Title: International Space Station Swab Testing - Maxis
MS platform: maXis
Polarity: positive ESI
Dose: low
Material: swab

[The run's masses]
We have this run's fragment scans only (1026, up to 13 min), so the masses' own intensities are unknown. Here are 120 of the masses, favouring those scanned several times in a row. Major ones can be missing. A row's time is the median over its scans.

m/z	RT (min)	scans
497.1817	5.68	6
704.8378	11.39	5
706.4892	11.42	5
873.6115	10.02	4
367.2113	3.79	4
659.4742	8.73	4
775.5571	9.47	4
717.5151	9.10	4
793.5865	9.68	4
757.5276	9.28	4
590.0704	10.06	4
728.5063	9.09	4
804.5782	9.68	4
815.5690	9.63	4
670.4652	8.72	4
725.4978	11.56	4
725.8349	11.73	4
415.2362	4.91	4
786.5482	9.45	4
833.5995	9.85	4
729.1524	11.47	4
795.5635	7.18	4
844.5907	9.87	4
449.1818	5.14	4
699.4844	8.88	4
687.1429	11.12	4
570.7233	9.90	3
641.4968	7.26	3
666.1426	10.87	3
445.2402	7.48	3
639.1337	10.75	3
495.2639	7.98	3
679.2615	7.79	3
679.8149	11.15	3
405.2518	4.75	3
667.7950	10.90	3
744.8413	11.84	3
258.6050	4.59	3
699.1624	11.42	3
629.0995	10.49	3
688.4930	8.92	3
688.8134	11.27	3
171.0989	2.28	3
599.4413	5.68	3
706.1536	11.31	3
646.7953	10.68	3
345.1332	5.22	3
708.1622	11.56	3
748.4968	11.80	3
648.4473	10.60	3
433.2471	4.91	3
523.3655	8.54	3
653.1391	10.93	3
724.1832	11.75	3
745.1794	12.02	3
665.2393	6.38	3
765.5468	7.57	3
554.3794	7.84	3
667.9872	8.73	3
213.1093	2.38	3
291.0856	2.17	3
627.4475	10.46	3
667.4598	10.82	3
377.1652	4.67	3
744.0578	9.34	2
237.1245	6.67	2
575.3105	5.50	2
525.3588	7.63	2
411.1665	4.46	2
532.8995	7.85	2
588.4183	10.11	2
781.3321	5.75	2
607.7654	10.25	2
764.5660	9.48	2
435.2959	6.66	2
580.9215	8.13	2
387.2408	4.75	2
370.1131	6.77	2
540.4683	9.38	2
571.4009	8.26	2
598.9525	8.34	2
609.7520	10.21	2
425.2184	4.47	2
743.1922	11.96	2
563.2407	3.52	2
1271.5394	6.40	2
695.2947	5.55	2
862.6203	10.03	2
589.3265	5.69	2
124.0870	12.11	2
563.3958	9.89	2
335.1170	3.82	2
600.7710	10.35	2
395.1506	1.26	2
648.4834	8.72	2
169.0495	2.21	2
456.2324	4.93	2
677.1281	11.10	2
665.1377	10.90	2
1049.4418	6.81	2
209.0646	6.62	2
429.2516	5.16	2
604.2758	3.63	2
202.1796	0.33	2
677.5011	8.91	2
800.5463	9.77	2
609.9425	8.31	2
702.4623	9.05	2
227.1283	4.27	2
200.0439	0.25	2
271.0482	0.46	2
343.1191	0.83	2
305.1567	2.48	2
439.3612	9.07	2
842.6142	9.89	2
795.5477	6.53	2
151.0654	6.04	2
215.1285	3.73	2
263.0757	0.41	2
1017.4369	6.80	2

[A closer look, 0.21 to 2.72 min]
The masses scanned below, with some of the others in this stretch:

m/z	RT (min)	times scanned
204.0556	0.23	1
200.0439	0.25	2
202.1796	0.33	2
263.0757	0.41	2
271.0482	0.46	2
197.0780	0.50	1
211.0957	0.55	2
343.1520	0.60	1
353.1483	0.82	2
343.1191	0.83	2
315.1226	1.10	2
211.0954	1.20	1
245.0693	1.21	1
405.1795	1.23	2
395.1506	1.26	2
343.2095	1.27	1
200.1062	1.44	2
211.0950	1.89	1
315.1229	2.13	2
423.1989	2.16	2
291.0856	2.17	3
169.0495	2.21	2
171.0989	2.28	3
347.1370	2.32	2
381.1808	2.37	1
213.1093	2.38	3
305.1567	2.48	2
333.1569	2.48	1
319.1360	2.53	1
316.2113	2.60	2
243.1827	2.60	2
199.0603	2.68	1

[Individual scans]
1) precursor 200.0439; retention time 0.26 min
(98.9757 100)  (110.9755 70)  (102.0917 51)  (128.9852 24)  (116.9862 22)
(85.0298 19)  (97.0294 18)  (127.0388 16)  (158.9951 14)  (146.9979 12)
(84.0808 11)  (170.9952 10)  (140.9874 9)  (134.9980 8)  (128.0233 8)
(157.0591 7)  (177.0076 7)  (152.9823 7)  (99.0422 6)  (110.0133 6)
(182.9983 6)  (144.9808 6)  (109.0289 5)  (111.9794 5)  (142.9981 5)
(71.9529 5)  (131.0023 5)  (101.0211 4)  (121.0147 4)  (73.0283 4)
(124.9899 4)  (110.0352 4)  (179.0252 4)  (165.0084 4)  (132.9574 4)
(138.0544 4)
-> Likely calcium adduct ion: CaC4H13N2O3Na+.

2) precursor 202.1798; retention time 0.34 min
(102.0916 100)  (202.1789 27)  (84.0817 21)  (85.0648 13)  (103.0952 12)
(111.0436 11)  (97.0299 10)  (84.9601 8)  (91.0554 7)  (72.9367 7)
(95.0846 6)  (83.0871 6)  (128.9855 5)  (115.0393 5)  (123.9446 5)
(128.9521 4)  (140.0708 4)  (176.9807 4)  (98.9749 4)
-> C11H24NO2+; most likely C11H23NO2 as [M+H]+. No structure assigned.
Ranked candidates for C11H23NO2 [M+H]+: 4-Hydroxy-1-(2-hydroxyethyl)-2,2,6,6-tetramethylpiperidine, CC1(C)CC(O)CC(C)(C)N1CCO 0.30; something else 0.70
Peak formulas, by exact mass: 83.0871 C6H11+; 84.0817 C5H10N+; 85.0648 C5H9O+; 91.0554 C7H7+; 95.0846 C7H11+; 102.0916 C5H12NO+; 202.1789 precursor

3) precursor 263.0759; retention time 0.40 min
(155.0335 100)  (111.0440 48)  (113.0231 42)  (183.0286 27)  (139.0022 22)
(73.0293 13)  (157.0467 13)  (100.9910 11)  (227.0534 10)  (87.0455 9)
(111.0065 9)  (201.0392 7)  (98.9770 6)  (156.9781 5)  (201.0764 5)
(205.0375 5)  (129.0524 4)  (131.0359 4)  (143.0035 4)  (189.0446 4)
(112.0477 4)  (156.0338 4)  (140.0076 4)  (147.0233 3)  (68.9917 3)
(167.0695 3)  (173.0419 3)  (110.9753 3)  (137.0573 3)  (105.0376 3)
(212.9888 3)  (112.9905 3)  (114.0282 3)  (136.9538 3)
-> Best ion formula, uncertain: C10H15O8+.
Peak formulas, by exact mass: 73.0293 C3H5O2+; 87.0455 C4H7O2+; 111.0065 C5H3O3+; 111.0440 C6H7O2+; 113.0231 C5H5O3+; 131.0359 C5H7O4+; 155.0335 C7H7O4+; 183.0286 C8H7O5+; 201.0392 C8H9O6+ loss of C2H6O2; 201.0764 C9H13O5+ loss of CH2O3; 227.0534 C10H11O6+ loss of 2 H2O

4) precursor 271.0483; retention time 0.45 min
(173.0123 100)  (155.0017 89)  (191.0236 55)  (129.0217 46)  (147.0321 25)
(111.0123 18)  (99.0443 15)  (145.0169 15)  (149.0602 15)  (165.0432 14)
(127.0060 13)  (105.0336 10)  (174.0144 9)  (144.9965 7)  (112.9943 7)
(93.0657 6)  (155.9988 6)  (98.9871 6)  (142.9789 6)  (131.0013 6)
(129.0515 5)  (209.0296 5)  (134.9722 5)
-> Reads as metal adduct ion.

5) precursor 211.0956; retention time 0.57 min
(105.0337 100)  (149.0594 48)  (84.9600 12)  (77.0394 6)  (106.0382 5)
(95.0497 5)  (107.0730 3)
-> [M+H]+ of C11H14O4; a weak lead is 2-(2-Hydroxyethoxy)ethyl benzoate, O=C(OCCOCCO)c1ccccc1 or something close to it.
Ranked candidates for C11H14O4 [M+H]+: 2-(2-Hydroxyethoxy)ethyl benzoate, O=C(OCCOCCO)c1ccccc1 0.43; something else 0.57
Peak formulas, by exact mass: 77.0394 C6H5+; 95.0497 C6H7O+; 105.0337 C7H5O+; 149.0594 C9H9O2+ loss of C2H6O2

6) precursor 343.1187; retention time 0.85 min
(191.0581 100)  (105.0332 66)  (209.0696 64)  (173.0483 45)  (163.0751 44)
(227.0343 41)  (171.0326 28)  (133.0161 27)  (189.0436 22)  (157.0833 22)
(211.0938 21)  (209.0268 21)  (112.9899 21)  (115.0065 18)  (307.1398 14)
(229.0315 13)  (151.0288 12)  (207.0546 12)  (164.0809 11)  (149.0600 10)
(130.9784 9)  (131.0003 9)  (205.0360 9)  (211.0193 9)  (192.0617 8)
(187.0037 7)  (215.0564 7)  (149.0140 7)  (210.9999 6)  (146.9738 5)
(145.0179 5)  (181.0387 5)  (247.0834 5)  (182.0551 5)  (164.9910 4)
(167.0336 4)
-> Likely calcium adduct ion: CaC18H23O4+.

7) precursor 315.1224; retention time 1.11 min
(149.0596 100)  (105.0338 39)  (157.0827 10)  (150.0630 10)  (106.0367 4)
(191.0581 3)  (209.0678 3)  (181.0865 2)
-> Best ion formula, uncertain: C18H19O5+. This scan alone may not settle the call.
Ranked candidates for C18H18O5 [M+H]+: Diethylene glycol dibenzoate, O=C(OCCOCCOC(=O)c1ccccc1)c1ccccc1 0.44; something else 0.56
Peak formulas, by exact mass: 105.0338 C7H5O+; 149.0596 C9H9O2+

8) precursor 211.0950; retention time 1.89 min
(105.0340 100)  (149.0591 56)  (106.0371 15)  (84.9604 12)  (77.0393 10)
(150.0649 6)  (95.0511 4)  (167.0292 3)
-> [M+H]+ of C11H14O4; a weak lead is 2-(2-Hydroxyethoxy)ethyl benzoate, O=C(OCCOCCO)c1ccccc1 or something close to it. Class: Benzene and substituted derivatives.
Ranked candidates for C11H14O4 [M+H]+: 2-(2-Hydroxyethoxy)ethyl benzoate, O=C(OCCOCCO)c1ccccc1 0.44; something else 0.56
Peak formulas, by exact mass: 77.0393 C6H5+; 105.0340 C7H5O+; 149.0591 C9H9O2+ loss of C2H6O2

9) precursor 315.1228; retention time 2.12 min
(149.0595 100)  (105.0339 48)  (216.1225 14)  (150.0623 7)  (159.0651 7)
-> Likely Diethylene glycol dibenzoate, O=C(OCCOCCOC(=O)c1ccccc1)c1ccccc1 or a close isomer (C18H18O5, [M+H]+).
Ranked candidates for C18H18O5 [M+H]+: Diethylene glycol dibenzoate, O=C(OCCOCCOC(=O)c1ccccc1)c1ccccc1 0.44; something else 0.56
Peak formulas, by exact mass: 105.0339 C7H5O+; 149.0595 C9H9O2+; 159.0651 C7H11O4+

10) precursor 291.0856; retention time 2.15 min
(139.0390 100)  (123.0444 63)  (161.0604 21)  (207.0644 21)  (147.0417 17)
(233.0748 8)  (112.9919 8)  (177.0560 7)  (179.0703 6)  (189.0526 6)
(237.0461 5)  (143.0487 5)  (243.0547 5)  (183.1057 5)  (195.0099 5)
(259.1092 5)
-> Likely epicatechin, Oc1cc(O)c2c(c1)OC(c1ccc(O)c(O)c1)C(O)C2 (C15H14O6, [M+H]+).
Ranked candidates for C15H14O6 [M+H]+: epicatechin, Oc1cc(O)c2c(c1)OC(c1ccc(O)c(O)c1)C(O)C2 0.81; something else 0.19
Peak formulas, by exact mass: 123.0444 C7H7O2+; 139.0390 C7H7O3+; 143.0487 C10H7O+; 161.0604 C10H9O2+; 177.0560 C10H9O3+; 179.0703 C10H11O3+; 207.0644 C11H11O4+ loss of C4H4O2

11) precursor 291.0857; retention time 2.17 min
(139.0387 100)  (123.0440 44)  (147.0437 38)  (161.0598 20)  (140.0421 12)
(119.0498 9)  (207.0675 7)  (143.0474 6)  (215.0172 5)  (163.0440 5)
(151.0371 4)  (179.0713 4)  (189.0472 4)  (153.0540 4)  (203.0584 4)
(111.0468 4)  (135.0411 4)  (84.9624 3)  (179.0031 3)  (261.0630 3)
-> Likely epicatechin, Oc1cc(O)c2c(c1)OC(c1ccc(O)c(O)c1)C(O)C2 (C15H14O6, [M+H]+). Class: Flavonoids.
Ranked candidates for C15H14O6 [M+H]+: epicatechin, Oc1cc(O)c2c(c1)OC(c1ccc(O)c(O)c1)C(O)C2 0.81; something else 0.19
Peak formulas, by exact mass: 119.0498 C8H7O+; 123.0440 C7H7O2+; 139.0387 C7H7O3+; 147.0437 C9H7O2+; 161.0598 C10H9O2+; 179.0713 C10H11O3+; 207.0675 C11H11O4+ loss of C4H4O2

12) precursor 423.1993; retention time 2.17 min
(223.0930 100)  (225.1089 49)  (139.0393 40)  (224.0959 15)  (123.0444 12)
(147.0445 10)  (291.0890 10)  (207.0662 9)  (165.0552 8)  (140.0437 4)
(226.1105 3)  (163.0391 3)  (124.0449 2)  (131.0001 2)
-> Best ion formula, uncertain: C20H32NaO8+.
Peak formulas, by exact mass: 123.0444 C7H7O2+; 139.0393 C7H7O3+; 147.0445 C9H7O2+; 165.0552 C9H9O3+; 207.0662 C11H11O4+; 223.0930 C10H16NaO4+; 225.1089 C10H18NaO4+

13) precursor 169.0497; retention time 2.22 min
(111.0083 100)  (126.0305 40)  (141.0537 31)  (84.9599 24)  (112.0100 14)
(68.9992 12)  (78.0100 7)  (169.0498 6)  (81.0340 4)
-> [M+H]+ of C8H8O4; best candidate, uncertain: 2,6-Dimethoxyquinone, COC1=CC(=O)C=C(OC)C1=O.
Ranked candidates for C8H8O4 [M+H]+: 2,6-Dimethoxyquinone, COC1=CC(=O)C=C(OC)C1=O 0.60; 2,5-Dimethoxy-1,4-benzoquinone, COC1=CC(=O)C(OC)=CC1=O 0.14; 4,5-dimethoxycyclohexa-3,5-diene-1,2-dione, COC1=CC(=O)C(=O)C=C1OC 0.05; 3,5-dimethoxycyclohexa-3,5-diene-1,2-dione, COC1=CC(=O)C(=O)C(OC)=C1 0.04; something else 0.17
Peak formulas, by exact mass: 68.9992 C3HO2+; 81.0340 C5H5O+ loss of C3H4O3; 111.0083 C5H3O3+ loss of C3H6O; 141.0537 C7H9O3+ loss of CO; 169.0498 precursor

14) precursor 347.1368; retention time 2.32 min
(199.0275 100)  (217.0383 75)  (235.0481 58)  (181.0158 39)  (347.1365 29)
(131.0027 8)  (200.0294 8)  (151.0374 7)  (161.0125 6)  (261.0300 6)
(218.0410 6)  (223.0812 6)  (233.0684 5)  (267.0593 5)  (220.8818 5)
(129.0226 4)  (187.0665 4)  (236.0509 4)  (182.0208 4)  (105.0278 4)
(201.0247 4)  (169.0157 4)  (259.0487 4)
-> Reads as metal adduct ion.

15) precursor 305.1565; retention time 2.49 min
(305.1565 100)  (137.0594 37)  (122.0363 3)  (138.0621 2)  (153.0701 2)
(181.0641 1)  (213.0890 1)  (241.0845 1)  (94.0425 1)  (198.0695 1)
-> Likely Hexaethylene glycol, OCCOCCOCCOCCOCCOCCO (C12H26O7, [M+Na]+). Another ion of the same compound would help confirm this.

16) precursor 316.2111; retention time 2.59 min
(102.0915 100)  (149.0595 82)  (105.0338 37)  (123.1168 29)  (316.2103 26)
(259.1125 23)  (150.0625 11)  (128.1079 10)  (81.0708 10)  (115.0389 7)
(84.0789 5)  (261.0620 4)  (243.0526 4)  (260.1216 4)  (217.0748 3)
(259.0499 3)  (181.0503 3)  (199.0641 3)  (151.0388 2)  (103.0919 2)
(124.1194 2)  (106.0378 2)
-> C16H30NO5+; most likely C16H29NO5 as [M+H]+. No structure assigned. Class: Fatty Acyls.
Ranked candidates for C16H29NO5 [M+H]+: COC(=O)CCC(=O)OCCN1C(C)(C)CC(O)CC1(C)C 0.21; COC(=O)CCC(=O)OC1CC(C)(C)N(CCO)C(C)(C)C1 (in silico) 0.06; something else 0.73
Peak formulas, by exact mass: 81.0708 C6H9+; 102.0915 C5H12NO+; 105.0338 C7H5O+; 115.0389 C5H7O3+; 123.1168 C9H15+; 128.1079 C7H14NO+; 149.0595 C9H9O2+; 316.2103 precursor

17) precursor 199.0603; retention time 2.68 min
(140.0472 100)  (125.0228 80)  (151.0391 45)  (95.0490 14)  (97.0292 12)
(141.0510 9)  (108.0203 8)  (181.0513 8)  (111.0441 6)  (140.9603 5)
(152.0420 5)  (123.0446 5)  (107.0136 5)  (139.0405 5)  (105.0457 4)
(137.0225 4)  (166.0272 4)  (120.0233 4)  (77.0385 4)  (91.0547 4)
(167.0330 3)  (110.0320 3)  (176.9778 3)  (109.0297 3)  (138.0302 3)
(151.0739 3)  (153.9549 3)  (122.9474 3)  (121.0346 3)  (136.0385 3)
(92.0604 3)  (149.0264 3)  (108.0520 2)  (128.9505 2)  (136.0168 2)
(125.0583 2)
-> Likely Syringic acid, COc1cc(C(=O)O)cc(OC)c1O (C9H10O5, [M+H]+).
Ranked candidates for C9H10O5 [M+H]+: Syringic acid, COc1cc(C(=O)O)cc(OC)c1O 0.70; something else 0.30
Peak formulas, by exact mass: 95.0490 C6H7O+; 97.0292 C5H5O2+; 111.0441 C6H7O2+ loss of C3H4O3; 123.0446 C7H7O2+ loss of C2H4O3; 125.0228 C6H5O3+ loss of C3H6O2; 137.0225 C7H5O3+ loss of C2H6O2; 139.0405 C7H7O3+ loss of C2H4O2; 151.0391 C8H7O3+ loss of CH4O2; 181.0513 C9H9O4+ loss of H2O

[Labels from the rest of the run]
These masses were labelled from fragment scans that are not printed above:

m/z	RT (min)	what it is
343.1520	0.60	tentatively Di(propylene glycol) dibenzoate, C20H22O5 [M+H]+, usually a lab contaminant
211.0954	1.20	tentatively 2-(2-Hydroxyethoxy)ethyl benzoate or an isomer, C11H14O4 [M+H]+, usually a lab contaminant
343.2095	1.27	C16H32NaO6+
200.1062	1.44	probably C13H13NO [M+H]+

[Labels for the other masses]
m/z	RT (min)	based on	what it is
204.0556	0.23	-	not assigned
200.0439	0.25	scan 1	probably a calcium adduct ion
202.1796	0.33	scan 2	probably C11H23NO2 [M+H]+
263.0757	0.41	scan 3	tentatively C10H15O8+
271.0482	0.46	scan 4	probably a metal adduct ion
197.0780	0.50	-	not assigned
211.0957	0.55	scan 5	tentatively 2-(2-Hydroxyethoxy)ethyl benzoate or an isomer, C11H14O4 [M+H]+, usually a lab contaminant
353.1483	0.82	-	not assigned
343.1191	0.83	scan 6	probably a calcium adduct ion
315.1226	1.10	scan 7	tentatively C18H19O5+
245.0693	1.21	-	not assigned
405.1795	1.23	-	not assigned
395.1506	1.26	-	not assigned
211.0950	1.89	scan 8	tentatively 2-(2-Hydroxyethoxy)ethyl benzoate or an isomer, C11H14O4 [M+H]+, usually a lab contaminant
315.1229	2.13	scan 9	likely Diethylene glycol dibenzoate or an isomer, C18H18O5 [M+H]+, usually a lab contaminant
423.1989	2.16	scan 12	tentatively C20H32NaO8+
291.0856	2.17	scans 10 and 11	likely epicatechin, C15H14O6 [M+H]+
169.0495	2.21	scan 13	tentatively 2,6-Dimethoxyquinone, C8H8O4 [M+H]+
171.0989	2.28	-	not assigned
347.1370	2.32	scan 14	probably a metal adduct ion
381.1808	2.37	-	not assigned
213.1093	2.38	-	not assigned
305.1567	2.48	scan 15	likely Hexaethylene glycol, C12H26O7 [M+Na]+, usually a lab contaminant
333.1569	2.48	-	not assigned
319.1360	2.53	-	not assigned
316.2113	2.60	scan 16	probably C16H29NO5 [M+H]+
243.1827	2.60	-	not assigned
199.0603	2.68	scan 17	likely Syringic acid, C9H10O5 [M+H]+